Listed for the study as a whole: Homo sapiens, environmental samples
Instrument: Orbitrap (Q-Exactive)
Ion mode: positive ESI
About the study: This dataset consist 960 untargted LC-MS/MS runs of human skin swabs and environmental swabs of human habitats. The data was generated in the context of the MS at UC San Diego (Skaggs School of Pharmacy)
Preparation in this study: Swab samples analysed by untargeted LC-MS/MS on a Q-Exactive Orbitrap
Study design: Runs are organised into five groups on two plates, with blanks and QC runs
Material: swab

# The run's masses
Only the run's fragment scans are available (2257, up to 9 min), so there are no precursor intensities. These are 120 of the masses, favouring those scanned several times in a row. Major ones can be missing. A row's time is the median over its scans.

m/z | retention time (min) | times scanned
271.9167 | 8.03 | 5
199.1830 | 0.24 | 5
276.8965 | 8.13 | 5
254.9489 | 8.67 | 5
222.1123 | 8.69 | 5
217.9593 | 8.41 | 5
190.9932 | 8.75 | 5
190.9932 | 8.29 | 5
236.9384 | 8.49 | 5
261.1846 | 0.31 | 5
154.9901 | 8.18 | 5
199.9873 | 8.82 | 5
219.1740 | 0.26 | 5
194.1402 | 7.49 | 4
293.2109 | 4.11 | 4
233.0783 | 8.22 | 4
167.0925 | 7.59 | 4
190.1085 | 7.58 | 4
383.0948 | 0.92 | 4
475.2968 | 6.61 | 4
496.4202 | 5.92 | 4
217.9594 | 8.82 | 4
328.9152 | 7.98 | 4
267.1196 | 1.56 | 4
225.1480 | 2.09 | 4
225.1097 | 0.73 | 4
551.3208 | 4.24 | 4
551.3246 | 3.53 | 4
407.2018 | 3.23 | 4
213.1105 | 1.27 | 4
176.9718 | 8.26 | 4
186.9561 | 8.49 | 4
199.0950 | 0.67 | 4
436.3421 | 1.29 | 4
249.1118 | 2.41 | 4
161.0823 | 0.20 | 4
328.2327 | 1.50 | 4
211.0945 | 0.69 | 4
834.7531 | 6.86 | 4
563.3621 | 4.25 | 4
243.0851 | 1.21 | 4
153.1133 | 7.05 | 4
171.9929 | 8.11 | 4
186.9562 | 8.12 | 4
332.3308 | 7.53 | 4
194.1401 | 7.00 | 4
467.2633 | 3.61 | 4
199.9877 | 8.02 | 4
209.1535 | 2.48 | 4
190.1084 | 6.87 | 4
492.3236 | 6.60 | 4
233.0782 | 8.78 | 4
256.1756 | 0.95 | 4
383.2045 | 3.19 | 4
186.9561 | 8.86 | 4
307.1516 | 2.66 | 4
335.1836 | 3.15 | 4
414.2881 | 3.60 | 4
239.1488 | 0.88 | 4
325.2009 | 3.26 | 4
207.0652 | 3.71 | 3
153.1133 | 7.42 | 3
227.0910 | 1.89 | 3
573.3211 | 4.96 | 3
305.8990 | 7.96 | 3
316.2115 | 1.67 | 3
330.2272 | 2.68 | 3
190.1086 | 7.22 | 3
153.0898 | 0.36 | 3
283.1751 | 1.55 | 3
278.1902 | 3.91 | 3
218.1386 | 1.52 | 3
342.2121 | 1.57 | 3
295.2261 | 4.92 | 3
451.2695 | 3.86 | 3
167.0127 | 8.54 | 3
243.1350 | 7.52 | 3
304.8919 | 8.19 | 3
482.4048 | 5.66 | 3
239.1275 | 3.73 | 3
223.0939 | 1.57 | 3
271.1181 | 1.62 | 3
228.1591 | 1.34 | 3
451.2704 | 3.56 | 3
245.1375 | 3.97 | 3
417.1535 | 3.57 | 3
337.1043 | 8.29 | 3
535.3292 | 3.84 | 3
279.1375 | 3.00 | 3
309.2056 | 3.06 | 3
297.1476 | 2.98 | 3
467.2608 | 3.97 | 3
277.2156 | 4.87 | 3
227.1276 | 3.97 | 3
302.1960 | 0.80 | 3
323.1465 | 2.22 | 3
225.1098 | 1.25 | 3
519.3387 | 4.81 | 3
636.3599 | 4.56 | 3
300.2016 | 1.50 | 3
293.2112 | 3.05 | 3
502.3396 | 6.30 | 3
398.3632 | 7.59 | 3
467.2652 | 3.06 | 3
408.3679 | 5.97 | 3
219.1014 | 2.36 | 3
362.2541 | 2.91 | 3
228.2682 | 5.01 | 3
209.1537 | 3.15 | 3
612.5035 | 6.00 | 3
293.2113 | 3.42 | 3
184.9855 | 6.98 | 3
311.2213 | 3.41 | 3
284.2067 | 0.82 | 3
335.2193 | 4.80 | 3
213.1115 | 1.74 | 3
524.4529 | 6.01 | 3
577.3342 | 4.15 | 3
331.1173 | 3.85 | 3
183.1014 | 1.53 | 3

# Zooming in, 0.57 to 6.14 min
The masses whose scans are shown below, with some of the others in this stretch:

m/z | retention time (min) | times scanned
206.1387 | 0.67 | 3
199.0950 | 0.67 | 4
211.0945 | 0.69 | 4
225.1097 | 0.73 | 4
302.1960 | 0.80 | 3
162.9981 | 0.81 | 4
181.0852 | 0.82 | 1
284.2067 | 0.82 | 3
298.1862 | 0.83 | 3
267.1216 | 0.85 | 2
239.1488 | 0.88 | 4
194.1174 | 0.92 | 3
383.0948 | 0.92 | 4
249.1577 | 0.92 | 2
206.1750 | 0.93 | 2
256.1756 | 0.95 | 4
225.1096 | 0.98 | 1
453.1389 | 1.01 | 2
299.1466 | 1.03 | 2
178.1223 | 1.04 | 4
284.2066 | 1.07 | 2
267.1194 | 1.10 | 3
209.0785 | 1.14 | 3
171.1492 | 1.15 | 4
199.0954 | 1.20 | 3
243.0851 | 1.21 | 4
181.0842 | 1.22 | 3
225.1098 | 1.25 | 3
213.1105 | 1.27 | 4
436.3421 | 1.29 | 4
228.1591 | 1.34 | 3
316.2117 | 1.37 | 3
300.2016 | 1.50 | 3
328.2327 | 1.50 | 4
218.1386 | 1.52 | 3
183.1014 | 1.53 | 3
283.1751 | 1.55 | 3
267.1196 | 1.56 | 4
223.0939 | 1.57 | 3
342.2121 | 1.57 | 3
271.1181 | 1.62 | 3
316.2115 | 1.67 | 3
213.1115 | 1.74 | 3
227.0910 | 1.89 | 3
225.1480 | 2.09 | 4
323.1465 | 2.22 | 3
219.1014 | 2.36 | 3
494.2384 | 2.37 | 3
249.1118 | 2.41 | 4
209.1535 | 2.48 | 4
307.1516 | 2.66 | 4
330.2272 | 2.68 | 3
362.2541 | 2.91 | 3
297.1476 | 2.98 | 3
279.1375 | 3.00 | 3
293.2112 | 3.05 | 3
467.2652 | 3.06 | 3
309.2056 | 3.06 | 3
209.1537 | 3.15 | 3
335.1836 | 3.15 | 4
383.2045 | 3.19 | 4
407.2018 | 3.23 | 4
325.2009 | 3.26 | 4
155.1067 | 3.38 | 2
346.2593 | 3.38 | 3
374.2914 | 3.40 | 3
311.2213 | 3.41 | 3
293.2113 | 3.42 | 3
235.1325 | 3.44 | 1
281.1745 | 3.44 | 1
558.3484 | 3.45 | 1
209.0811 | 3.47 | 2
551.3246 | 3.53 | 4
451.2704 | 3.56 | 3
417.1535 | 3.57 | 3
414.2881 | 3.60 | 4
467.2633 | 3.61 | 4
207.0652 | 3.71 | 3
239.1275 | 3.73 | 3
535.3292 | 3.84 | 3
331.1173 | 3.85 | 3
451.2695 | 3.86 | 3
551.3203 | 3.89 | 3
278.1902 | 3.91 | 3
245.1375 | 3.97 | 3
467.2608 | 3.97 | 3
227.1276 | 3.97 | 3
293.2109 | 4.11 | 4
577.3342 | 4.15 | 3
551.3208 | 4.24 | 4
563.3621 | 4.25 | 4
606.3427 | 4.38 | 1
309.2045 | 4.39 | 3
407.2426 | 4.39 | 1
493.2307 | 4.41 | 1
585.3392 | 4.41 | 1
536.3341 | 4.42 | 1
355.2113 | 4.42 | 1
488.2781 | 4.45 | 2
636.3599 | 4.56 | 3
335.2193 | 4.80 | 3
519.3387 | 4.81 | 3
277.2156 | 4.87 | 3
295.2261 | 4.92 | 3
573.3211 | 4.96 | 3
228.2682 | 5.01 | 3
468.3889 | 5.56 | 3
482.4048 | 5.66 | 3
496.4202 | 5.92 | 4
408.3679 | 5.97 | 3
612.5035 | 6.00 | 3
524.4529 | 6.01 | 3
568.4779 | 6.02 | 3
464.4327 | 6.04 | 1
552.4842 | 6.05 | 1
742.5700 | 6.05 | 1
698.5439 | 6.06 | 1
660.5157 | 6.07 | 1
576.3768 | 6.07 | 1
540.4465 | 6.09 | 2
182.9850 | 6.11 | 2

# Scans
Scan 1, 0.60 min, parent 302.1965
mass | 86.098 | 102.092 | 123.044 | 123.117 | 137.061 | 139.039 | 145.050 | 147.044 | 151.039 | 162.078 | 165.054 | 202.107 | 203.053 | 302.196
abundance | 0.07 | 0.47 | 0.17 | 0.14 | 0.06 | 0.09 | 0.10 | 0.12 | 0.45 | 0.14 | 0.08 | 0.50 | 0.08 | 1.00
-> Fragment formulas: 202.107 C9H16NO4+, 151.039 C8H7O3+, 102.092 C5H12NO+. Tentative composition C15H28NO5+.
Possible structures for C15H27NO5 [M+H]+ (probability): CC1(C)CC(O)CC(C)(C)N1CCOC(=O)CCC(=O)O: 22%; CC1(C)CC(O)CC(C)(C)N1CCOC(=O)CCOC=O: 8%; not listed: 70%

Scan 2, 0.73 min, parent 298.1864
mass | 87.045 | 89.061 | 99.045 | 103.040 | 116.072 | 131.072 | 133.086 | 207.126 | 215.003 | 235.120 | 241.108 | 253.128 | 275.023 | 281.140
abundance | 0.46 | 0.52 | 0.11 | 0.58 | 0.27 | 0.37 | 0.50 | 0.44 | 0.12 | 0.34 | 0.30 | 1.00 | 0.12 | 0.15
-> Ion formula C12H28NO7+; adduct and structure open. This scan alone may not settle the call.

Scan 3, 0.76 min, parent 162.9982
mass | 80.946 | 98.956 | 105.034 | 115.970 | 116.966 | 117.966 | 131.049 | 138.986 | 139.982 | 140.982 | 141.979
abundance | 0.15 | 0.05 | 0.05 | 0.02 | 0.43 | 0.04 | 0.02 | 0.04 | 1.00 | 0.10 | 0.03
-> Reads as inorganic or metal-containing ion.

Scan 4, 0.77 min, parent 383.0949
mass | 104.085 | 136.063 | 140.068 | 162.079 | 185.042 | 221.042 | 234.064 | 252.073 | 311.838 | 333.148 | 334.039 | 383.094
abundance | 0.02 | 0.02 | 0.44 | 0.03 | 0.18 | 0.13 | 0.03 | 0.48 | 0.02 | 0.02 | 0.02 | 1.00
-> Fragment formulas: 221.042 C9H10NaO5+, 185.042 C6H10NaO5+. Tentative composition C15H20NaO10+.

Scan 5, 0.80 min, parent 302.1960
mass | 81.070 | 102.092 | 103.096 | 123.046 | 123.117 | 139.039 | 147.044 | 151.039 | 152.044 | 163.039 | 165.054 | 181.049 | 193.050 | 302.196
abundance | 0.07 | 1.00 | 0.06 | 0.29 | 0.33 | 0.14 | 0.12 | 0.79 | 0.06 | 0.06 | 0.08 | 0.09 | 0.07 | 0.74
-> Assigned ions: 151.039 C8H7O3+, 123.117 C9H15+, 102.092 C5H12NO+. [M+H]+ of C15H27NO5, probably CC1(C)CC(OC(=O)CCC(=O)O)CC(C)(C)N1CCO.
Possible structures for C15H27NO5 [M+H]+ (probability): CC1(C)CC(OC(=O)CCC(=O)O)CC(C)(C)N1CCO: 70%; not listed: 30%

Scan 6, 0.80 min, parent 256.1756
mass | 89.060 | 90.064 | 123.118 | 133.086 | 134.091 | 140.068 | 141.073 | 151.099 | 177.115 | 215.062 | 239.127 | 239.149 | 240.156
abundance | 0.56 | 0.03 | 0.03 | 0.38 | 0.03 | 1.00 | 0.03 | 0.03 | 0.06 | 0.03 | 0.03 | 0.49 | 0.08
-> Tentative composition C10H26NO6+. This scan alone may not settle the call.
Possible structures for C10H22O6 [M+NH4]+ (probability): pentaethylene glycol, OCCOCCOCCOCCOCCO: 14%; not listed: 86%

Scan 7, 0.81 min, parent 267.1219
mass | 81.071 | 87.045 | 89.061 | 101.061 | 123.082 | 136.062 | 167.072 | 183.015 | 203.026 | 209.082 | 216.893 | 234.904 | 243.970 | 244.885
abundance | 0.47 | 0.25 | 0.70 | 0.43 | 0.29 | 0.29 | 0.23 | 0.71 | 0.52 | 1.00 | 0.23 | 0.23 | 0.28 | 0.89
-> Not annotated.

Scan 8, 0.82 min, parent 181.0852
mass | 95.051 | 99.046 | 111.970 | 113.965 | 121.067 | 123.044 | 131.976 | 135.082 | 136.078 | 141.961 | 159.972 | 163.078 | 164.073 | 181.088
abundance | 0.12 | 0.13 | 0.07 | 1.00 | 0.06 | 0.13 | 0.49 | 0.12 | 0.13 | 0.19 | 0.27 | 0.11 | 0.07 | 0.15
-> Tentative composition C10H13O3+. This scan alone may not settle the call. Much of the strong signal is not assigned to this ion.

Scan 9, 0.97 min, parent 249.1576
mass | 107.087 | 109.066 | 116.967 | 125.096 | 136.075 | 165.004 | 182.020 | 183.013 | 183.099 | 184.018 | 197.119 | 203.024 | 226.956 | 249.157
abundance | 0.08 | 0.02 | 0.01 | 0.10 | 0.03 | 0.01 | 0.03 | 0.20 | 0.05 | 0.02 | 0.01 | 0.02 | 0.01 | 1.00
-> Ion formula C12H22N2NaO2+; adduct and structure open. This scan alone may not settle the call.

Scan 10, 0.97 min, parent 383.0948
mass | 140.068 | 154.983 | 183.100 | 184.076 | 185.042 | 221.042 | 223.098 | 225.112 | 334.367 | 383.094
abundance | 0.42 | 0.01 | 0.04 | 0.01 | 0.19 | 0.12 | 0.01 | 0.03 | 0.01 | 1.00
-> Fragment formulas: 221.042 C9H10NaO5+, 185.042 C6H10NaO5+. Ion formula C15H20NaO10+; adduct and structure open.

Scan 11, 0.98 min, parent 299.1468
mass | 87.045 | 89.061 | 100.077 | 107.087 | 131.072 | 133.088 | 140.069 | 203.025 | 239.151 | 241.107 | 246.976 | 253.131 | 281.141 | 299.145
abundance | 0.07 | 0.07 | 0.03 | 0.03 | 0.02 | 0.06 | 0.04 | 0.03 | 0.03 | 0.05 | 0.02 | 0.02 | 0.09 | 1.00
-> Tentative composition C13H24NaO6+. This scan alone may not settle the call.

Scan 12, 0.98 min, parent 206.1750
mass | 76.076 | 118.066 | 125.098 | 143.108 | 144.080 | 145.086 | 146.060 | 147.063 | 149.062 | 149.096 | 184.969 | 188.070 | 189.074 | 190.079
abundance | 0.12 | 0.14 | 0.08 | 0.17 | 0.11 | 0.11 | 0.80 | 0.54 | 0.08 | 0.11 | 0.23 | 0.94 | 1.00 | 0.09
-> Tentative composition C10H24NO3+. Much of the strong signal is not assigned to this ion.

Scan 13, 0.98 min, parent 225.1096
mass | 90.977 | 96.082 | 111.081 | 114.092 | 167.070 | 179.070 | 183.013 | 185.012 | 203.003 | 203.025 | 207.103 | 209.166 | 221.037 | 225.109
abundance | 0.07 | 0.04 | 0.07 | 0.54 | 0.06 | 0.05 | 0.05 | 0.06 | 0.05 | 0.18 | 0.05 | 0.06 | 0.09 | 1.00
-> Tentative composition C10H18NaO4+. This scan alone may not settle the call.

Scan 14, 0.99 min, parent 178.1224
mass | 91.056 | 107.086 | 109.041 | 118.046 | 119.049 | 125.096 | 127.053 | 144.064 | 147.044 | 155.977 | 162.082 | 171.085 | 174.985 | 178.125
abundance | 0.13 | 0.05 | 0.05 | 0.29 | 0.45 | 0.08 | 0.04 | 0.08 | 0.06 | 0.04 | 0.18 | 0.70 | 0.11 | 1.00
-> Losses from the precursor: C3H9N to 119.049. By mass alone: 107.086 C8H11+.

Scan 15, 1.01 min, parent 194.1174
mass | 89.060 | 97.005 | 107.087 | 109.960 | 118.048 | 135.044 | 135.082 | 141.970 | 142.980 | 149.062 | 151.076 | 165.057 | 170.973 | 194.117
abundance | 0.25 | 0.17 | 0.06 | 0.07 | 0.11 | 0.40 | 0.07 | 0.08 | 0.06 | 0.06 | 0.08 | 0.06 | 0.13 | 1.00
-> Fragment formulas: 151.076 C9H11O2+, 135.044 C8H7O2+. Ion formula C11H16NO2+; adduct and structure open.

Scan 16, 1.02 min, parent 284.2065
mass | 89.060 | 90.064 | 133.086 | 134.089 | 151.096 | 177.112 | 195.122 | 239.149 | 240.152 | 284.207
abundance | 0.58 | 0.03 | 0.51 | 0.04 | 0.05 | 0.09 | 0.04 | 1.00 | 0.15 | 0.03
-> Assigned product ions: 239.149 C10H23O6+, 89.060 C4H9O2+. [M+NH4]+ of C12H26O6; best candidate, uncertain: 3,6,9,12,15-Pentaoxaheptadecan-1-ol, CCOCCOCCOCCOCCOCCO.
Possible structures for C12H26O6 [M+NH4]+ (probability): 3,6,9,12,15-Pentaoxaheptadecan-1-ol, CCOCCOCCOCCOCCOCCO: 55%; not listed: 45%

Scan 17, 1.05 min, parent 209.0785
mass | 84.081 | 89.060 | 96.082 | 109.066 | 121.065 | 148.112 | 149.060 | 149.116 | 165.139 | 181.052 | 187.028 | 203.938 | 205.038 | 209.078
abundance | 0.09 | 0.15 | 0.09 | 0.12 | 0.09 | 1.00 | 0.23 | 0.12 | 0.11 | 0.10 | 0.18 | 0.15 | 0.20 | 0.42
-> Tentative composition C9H14NaO4+. This scan alone may not settle the call. Much of the strong signal is not assigned to this ion.

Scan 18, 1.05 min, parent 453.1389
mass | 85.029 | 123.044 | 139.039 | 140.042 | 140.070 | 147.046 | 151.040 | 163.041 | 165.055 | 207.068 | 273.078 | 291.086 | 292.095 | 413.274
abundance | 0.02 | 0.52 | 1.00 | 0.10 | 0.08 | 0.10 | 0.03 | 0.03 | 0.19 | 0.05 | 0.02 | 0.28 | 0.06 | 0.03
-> [M+H]+ of C21H24O11; a weak lead is Catechin 7-O-glucopyranoside, OCC1OC(Oc2cc(O)c3c(c2)OC(c2ccc(O)c(O)c2)C(O)C3)C(O)C(O)C1O or something close to it.

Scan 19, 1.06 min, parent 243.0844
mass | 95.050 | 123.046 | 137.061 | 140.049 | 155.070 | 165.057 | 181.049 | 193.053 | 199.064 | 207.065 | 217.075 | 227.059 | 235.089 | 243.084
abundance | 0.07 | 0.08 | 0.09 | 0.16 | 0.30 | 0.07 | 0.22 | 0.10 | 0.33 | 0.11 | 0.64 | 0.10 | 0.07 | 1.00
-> Tentative composition C9H16NaO6+. This ion alone may not settle the call.

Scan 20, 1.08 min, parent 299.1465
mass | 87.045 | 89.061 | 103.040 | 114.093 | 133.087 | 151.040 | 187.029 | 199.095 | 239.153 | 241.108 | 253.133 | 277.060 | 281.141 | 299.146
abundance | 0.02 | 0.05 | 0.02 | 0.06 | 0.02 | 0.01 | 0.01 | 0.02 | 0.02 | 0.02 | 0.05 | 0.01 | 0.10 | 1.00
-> Tentative composition C13H24NaO6+. This scan alone may not settle the call.

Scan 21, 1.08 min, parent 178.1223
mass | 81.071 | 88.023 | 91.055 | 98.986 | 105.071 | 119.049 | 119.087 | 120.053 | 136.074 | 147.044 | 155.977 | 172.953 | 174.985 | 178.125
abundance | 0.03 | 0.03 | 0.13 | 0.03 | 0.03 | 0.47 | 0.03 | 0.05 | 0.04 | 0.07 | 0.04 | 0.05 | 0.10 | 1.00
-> Losses from the precursor: C3H9N to 119.049. By mass alone: 91.055 C7H7+. Commonly read as 91.055 (benzyl or tropylium), though other structures fit.

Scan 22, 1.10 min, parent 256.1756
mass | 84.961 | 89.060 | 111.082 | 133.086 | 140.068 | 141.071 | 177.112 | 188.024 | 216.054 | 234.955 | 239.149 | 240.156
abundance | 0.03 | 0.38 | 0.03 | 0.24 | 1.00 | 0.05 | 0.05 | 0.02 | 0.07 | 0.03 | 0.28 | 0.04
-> Ion formula C10H26NO6+; adduct and structure open. This ion alone may not settle the call. Much of the strong signal is not assigned to this ion.

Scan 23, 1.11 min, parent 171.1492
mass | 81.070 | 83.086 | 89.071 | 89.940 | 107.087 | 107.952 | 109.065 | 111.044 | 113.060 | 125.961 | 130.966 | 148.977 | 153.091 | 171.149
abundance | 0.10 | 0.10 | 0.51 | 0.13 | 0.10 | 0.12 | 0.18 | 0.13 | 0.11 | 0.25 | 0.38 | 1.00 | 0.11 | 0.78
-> Assigned product ions: 89.071 C3H9N2O+, 83.086 C6H11+, 81.070 C6H9+. Tentative composition C9H19N2O+. Much of the strong signal is not assigned to this ion.

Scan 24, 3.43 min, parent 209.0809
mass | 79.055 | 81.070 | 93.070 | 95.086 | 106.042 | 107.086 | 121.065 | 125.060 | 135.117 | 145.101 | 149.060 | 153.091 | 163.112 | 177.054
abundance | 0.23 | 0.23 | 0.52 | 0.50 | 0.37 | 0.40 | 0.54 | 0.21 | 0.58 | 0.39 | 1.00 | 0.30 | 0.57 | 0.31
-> Fragments: 149.060 C9H9O2+, 121.065 C8H9O+. Ion formula C11H13O4+; adduct and structure open.

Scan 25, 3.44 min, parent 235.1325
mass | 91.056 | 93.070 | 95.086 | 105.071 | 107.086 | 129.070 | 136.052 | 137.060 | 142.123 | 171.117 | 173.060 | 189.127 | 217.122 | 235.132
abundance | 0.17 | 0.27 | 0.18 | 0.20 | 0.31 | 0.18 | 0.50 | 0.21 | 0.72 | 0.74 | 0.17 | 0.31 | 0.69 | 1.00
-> Peaks explained: 217.122 C14H17O2+, 189.127 C13H17O+, 171.117 C13H15+, 107.086 C8H11+. Ion formula C14H19O3+; adduct and structure open.

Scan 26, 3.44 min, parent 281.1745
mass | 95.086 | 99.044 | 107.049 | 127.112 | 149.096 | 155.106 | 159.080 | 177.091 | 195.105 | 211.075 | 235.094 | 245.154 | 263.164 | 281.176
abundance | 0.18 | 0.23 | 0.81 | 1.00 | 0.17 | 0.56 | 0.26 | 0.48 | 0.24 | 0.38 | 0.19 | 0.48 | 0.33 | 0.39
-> Fragment formulas: 155.106 C9H15O2+, 127.112 C8H15O+, 107.049 C7H7O+. Ion C16H25O4+, likely [M+H]+ of C16H24O4; structure open.

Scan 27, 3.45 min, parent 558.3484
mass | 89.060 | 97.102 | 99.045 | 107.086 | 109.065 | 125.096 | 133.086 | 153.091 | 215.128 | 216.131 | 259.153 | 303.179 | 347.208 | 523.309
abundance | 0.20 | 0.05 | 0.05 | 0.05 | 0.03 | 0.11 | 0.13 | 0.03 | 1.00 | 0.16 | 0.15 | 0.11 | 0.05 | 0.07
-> Assigned product ions: 259.153 C13H23O5+, 215.128 C11H19O4+, 133.086 C6H13O3+, 89.060 C4H9O2+. Ion C25H52NO12+, likely [M+NH4]+ of C25H48O12; structure open.
Possible structures for C25H48O12 [M+NH4]+ (probability): O=C(O)CCCCCCCC(=O)OCCOCCOCCOCCOCCOCCOCCOCCO (in silico): 9%; O=C(CCCCCCCC(=O)OCCOCCOCCOCCO)OCCOCCOCCOCCO (in silico): 4%; not listed: 87%

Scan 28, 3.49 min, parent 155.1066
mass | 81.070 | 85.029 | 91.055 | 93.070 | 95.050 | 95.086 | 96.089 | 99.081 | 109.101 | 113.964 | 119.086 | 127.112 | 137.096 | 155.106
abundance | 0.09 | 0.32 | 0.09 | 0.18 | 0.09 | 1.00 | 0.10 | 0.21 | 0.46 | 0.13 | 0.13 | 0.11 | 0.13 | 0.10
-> Fragments: 137.096 C9H13O+, 109.101 C8H13+, 99.081 C6H11O+, 95.086 C7H11+, 93.070 C7H9+, 85.029 C4H5O2+. Ion formula C9H15O2+; adduct and structure open.

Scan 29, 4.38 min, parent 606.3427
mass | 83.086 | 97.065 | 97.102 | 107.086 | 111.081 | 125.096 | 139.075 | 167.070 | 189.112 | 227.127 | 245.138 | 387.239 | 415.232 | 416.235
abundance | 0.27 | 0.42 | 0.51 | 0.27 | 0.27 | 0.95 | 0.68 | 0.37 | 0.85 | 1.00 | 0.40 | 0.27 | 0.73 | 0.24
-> Ranked ion formulas (unconfirmed): C36H48NO7+, score 0.56. If C36H48NO7+: peaks explained: 227.127 C12H19O4+, 189.112 C9H17O4+.

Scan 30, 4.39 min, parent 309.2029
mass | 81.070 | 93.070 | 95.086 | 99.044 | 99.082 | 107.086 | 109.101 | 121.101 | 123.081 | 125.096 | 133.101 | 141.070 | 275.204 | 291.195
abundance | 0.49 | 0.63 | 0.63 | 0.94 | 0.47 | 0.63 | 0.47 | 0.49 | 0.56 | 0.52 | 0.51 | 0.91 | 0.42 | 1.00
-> By mass alone: 107.086 C8H11+, 99.044 C5H7O2+, 95.086 C7H11+, 93.070 C7H9+, 81.070 C6H9+.

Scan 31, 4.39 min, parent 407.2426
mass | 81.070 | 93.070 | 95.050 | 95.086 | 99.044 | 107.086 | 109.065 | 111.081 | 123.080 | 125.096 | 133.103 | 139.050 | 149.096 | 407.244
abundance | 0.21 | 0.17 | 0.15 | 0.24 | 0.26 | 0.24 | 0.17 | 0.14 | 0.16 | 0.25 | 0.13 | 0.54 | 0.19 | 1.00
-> Tentative composition C23H35O6+. This scan alone may not settle the call.

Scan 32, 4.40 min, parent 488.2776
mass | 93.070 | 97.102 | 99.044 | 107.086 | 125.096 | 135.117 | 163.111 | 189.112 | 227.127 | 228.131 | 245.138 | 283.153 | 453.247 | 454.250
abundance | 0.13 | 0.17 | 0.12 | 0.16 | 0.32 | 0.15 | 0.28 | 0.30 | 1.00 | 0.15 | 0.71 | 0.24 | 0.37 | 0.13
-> By mass alone: 135.117 C10H15+, 107.086 C8H11+, 99.044 C5H7O2+, 97.102 C7H13+, 93.070 C7H9+.

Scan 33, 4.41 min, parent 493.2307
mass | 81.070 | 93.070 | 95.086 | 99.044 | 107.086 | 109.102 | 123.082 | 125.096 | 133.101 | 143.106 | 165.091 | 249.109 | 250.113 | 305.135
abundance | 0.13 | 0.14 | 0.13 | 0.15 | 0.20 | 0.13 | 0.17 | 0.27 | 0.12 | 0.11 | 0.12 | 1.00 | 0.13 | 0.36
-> By mass alone: 109.102 C8H13+, 107.086 C8H11+, 99.044 C5H7O2+, 93.070 C7H9+, 81.070 C6H9+.

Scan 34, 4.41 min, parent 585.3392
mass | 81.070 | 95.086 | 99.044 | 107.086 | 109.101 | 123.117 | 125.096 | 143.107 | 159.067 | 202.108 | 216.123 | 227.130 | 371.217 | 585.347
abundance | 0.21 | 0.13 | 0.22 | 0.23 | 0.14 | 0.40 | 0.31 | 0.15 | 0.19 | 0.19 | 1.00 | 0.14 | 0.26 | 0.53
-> By mass alone: 143.107 C8H15O2+, 123.117 C9H15+, 107.086 C8H11+, 99.044 C5H7O2+, 81.070 C6H9+.

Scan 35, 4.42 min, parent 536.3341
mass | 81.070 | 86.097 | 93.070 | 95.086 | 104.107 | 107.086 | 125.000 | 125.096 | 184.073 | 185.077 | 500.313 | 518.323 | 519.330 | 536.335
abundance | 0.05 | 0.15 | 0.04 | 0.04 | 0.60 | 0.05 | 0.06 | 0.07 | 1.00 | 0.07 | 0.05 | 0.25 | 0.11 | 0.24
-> Peaks explained: 518.323 C26H49NO7P+, 184.073 C5H15NO4P+, 125.000 C2H6O4P+, 104.107 C5H14NO+, 86.097 C5H12N+, 81.070 C6H9+. Tentatively the lipid LPC 18:2;O (C26H50NO8P, [M+H]+).

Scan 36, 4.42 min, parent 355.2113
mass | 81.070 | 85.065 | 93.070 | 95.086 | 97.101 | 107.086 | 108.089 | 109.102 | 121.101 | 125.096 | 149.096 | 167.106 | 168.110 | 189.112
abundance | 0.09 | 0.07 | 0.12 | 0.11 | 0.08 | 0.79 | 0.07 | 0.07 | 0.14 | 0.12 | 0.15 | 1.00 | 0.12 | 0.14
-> Fragment formulas: 167.106 C10H15O2+, 107.086 C8H11+. Ion C19H31O6+, likely [M+H]+ of C19H30O6; structure open.

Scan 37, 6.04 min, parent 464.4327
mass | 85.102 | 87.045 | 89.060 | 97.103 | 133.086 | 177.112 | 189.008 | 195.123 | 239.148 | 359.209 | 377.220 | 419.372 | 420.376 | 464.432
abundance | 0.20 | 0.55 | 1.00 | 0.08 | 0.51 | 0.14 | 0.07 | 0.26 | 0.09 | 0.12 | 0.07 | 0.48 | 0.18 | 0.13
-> By mass alone: 133.086 C6H13O3+, 89.060 C4H9O2+, 87.045 C4H7O2+, 85.102 C6H13+. Commonly read as 133.086 (polyethylene glycol unit), 89.060 (polyethylene glycol unit), though other structures fit.

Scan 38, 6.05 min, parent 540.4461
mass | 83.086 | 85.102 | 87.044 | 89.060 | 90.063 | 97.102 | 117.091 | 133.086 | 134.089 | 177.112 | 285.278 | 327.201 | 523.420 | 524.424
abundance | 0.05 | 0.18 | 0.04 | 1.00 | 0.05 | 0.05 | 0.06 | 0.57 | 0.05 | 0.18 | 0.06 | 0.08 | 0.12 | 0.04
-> [M+NH4]+ of C28H58O8; a weak lead is CCCCCCCCCCCCCCOCCOCCOCCOCCOCCOCCOCCO or something close to it.

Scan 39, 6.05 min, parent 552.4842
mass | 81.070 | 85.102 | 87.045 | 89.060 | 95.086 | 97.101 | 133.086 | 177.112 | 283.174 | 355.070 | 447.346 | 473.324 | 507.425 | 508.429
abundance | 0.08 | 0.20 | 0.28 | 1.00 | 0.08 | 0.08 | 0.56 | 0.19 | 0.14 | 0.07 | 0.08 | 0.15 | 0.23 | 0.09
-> Ion C30H66NO7+, likely [M+NH4]+ of C30H62O7; structure open. This scan alone may not settle the call.

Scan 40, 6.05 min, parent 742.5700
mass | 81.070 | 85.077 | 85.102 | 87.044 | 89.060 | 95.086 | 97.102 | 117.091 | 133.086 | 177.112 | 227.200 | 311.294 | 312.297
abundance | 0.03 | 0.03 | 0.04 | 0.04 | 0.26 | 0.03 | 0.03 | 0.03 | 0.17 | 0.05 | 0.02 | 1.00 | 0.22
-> Fragment formulas: 311.294 C20H39O2+, 89.060 C4H9O2+. [M+NH4]+ of C38H76O12; a weak lead is CCCCCCCCCCCCCCCCCC(=O)OCCOCCOCCOCCOCCOCCOCCOCCOCCOCCO or something close to it.

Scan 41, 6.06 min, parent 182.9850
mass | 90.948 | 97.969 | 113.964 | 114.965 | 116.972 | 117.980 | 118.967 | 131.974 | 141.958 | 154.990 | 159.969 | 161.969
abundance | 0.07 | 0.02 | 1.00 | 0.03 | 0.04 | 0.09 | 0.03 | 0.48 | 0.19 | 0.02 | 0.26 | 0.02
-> Reads as inorganic or metal-containing ion.

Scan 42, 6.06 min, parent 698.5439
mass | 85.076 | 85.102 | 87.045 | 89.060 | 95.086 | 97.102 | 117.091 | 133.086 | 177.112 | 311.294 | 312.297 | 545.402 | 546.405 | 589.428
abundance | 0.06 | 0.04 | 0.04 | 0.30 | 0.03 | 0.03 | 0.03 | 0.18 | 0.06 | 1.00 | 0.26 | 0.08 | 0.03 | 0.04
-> Assigned ions: 311.294 C20H39O2+, 89.060 C4H9O2+. Likely CCCCCCCCCCCCCCCCCC(=O)OCCOCCOCCOCCOCCOCCOCCOCCOCCO or a close isomer (C36H72O11, [M+NH4]+).

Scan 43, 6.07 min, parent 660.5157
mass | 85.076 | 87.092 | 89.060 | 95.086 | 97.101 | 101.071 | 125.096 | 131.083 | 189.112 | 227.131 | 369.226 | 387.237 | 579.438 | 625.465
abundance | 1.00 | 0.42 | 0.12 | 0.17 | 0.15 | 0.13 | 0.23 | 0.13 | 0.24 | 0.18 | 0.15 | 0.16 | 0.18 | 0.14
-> By mass alone: 101.071 C4H9N2O+, 97.101 C7H13+, 95.086 C7H11+, 87.092 C4H11N2+, 85.076 C4H9N2+.

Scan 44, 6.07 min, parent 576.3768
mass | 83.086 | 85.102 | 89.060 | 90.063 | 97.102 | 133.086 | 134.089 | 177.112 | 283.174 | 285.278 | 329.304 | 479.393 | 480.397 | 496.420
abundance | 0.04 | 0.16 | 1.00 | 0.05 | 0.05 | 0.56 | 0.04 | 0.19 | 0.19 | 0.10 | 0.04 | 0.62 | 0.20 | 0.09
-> Assigned product ions: 479.393 C26H55O7+, 133.086 C6H13O3+, 89.060 C4H9O2+. [M+NH4]+ of C26H54O10S; a weak lead is CCCCCCCCCCCCCCOCCOCCOCCOCCOCCOCCOS(=O)(=O)O or something close to it. Class: Organic sulfuric acids and derivatives.

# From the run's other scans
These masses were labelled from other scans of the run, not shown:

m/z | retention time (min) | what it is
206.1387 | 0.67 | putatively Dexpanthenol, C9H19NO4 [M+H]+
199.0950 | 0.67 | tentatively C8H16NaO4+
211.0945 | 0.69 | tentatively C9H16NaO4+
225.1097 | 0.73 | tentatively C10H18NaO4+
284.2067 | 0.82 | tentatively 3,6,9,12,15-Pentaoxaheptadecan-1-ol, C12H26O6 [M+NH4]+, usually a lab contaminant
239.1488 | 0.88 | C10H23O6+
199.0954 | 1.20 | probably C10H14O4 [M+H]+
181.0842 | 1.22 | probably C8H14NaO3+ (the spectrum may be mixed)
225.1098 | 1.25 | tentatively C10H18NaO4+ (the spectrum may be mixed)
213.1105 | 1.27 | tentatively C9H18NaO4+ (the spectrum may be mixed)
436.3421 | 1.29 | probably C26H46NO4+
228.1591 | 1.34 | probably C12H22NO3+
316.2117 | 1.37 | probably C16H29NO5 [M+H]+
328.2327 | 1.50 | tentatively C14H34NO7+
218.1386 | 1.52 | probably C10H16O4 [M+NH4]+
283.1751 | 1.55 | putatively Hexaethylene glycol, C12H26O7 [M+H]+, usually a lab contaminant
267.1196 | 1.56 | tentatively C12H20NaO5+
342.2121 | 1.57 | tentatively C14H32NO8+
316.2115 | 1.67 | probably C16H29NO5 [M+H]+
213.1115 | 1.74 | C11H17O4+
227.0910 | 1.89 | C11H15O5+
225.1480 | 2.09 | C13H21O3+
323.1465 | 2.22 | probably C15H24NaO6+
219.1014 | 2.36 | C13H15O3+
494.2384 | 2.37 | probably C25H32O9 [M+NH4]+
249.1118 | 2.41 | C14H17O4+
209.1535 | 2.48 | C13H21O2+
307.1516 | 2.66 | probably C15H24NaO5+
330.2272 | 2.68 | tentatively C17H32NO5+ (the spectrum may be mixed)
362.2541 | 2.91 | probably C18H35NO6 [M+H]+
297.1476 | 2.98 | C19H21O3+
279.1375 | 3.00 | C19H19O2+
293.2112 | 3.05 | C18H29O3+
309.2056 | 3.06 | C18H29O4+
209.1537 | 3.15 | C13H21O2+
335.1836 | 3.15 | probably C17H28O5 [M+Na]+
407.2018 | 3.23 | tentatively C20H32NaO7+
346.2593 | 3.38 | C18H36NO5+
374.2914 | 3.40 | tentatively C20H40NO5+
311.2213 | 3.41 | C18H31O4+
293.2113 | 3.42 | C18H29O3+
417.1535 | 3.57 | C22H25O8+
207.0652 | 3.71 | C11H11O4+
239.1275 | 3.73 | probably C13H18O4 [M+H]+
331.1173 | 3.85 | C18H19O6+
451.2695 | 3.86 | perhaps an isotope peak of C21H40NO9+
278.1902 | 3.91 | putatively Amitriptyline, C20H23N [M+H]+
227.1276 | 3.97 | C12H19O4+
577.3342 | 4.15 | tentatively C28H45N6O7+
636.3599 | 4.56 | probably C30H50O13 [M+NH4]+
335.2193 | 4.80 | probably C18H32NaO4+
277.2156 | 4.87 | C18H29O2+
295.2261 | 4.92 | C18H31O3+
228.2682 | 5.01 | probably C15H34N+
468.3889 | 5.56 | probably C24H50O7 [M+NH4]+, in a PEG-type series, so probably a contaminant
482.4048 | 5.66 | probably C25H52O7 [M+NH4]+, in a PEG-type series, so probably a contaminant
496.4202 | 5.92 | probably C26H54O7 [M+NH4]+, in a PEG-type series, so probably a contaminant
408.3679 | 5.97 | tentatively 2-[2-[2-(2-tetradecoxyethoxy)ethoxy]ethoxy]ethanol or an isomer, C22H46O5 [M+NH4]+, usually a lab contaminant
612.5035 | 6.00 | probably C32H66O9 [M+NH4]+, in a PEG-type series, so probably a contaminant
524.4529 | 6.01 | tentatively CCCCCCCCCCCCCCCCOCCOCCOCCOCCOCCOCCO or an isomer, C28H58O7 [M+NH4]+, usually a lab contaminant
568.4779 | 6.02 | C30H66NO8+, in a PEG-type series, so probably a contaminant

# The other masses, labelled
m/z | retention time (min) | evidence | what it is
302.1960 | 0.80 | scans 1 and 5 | likely CC1(C)CC(OC(=O)CCC(=O)O)CC(C)(C)N1CCO, C15H27NO5 [M+H]+, usually a lab contaminant
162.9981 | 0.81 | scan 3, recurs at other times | probably an inorganic or metal-containing ion (perhaps background, or a peak's tail)
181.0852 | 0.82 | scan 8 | tentatively C10H13O3+ (the spectrum may be mixed)
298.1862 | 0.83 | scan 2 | probably C12H28NO7+
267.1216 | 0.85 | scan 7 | not assigned
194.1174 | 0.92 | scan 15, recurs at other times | probably C11H16NO2+ (perhaps background, or a peak's tail)
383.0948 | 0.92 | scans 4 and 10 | tentatively C15H20NaO10+
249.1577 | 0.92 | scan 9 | probably C12H22N2NaO2+
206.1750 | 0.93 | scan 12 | tentatively C10H24NO3+ (the spectrum may be mixed)
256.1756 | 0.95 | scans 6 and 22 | tentatively C10H26NO6+
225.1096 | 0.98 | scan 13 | tentatively C10H18NaO4+
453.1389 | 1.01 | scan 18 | tentatively Catechin 7-O-glucopyranoside or an isomer, C21H24O11 [M+H]+
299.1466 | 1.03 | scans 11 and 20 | tentatively C13H24NaO6+
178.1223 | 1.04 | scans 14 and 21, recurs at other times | not assigned (perhaps background, or a peak's tail)
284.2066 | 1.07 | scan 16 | tentatively 3,6,9,12,15-Pentaoxaheptadecan-1-ol, C12H26O6 [M+NH4]+, usually a lab contaminant
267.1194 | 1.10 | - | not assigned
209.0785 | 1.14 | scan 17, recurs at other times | tentatively C9H14NaO4+ (the spectrum may be mixed) (perhaps background, or a peak's tail)
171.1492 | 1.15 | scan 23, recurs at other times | tentatively C9H19N2O+ (the spectrum may be mixed) (perhaps background, or a peak's tail)
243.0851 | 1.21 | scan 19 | tentatively C9H16NaO6+
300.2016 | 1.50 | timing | probably [M+NH4]+ of the molecule that gives 283.1751 (putatively Hexaethylene glycol), usually a lab contaminant
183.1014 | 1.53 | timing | probably [M+H-H2O]+ of the molecule that gives 218.1386 (C10H16O4)
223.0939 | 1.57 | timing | probably [M+Na]+ of the molecule that gives 218.1386 (C10H16O4)
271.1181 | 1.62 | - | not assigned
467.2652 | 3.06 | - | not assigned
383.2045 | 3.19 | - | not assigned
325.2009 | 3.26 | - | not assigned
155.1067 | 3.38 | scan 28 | C9H15O2+
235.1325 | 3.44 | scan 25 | C14H19O3+
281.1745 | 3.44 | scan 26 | probably C16H24O4 [M+H]+
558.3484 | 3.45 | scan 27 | probably C25H48O12 [M+NH4]+
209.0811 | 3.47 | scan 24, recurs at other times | C11H13O4+ (perhaps background, or a peak's tail)
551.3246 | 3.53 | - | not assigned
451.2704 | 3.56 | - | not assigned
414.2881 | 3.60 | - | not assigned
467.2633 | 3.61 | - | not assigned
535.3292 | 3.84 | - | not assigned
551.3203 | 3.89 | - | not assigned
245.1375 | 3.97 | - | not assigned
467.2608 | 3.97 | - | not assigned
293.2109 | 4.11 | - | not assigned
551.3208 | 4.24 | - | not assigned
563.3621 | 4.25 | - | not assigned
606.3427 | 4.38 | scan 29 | not assigned
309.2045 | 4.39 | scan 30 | not assigned
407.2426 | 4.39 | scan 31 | tentatively C23H35O6+
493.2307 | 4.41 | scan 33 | not assigned
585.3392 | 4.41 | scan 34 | not assigned
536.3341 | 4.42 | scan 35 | tentatively LPC 18:2;O, C26H50NO8P [M+H]+
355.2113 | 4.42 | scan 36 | probably C19H30O6 [M+H]+
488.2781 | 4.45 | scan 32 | not assigned
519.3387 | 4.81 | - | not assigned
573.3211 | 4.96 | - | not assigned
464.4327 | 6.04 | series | likely a PEG-type polymer or detergent, in a series with steps of C2H4O
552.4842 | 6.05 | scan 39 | probably C30H62O7 [M+NH4]+, in a PEG-type series, so probably a contaminant
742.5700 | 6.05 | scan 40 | tentatively CCCCCCCCCCCCCCCCCC(=O)OCCOCCOCCOCCOCCOCCOCCOCCOCCOCCO or an isomer, C38H76O12 [M+NH4]+, usually a lab contaminant
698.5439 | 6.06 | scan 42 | likely CCCCCCCCCCCCCCCCCC(=O)OCCOCCOCCOCCOCCOCCOCCOCCOCCO or an isomer, C36H72O11 [M+NH4]+, usually a lab contaminant
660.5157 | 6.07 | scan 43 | not assigned
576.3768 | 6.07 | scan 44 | tentatively CCCCCCCCCCCCCCOCCOCCOCCOCCOCCOCCOS(=O)(=O)O or an isomer, C26H54O10S [M+NH4]+, usually a lab contaminant
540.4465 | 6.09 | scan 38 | tentatively CCCCCCCCCCCCCCOCCOCCOCCOCCOCCOCCOCCO or an isomer, C28H58O8 [M+NH4]+, usually a lab contaminant
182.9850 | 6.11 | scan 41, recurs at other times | probably an inorganic or metal-containing ion (perhaps background, or a peak's tail)

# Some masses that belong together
- At 1.52 min, 3 masses probably come from one molecule, C10H16O4: 218.1386 [M+NH4]+, 223.0939 [M+Na]+ and 183.1014 [M+H-H2O]+.
- At 1.55 min, 2 masses probably come from one molecule, putatively Hexaethylene glycol (C12H26O7), usually a lab contaminant: 283.1751 [M+H]+ and 300.2016 [M+NH4]+.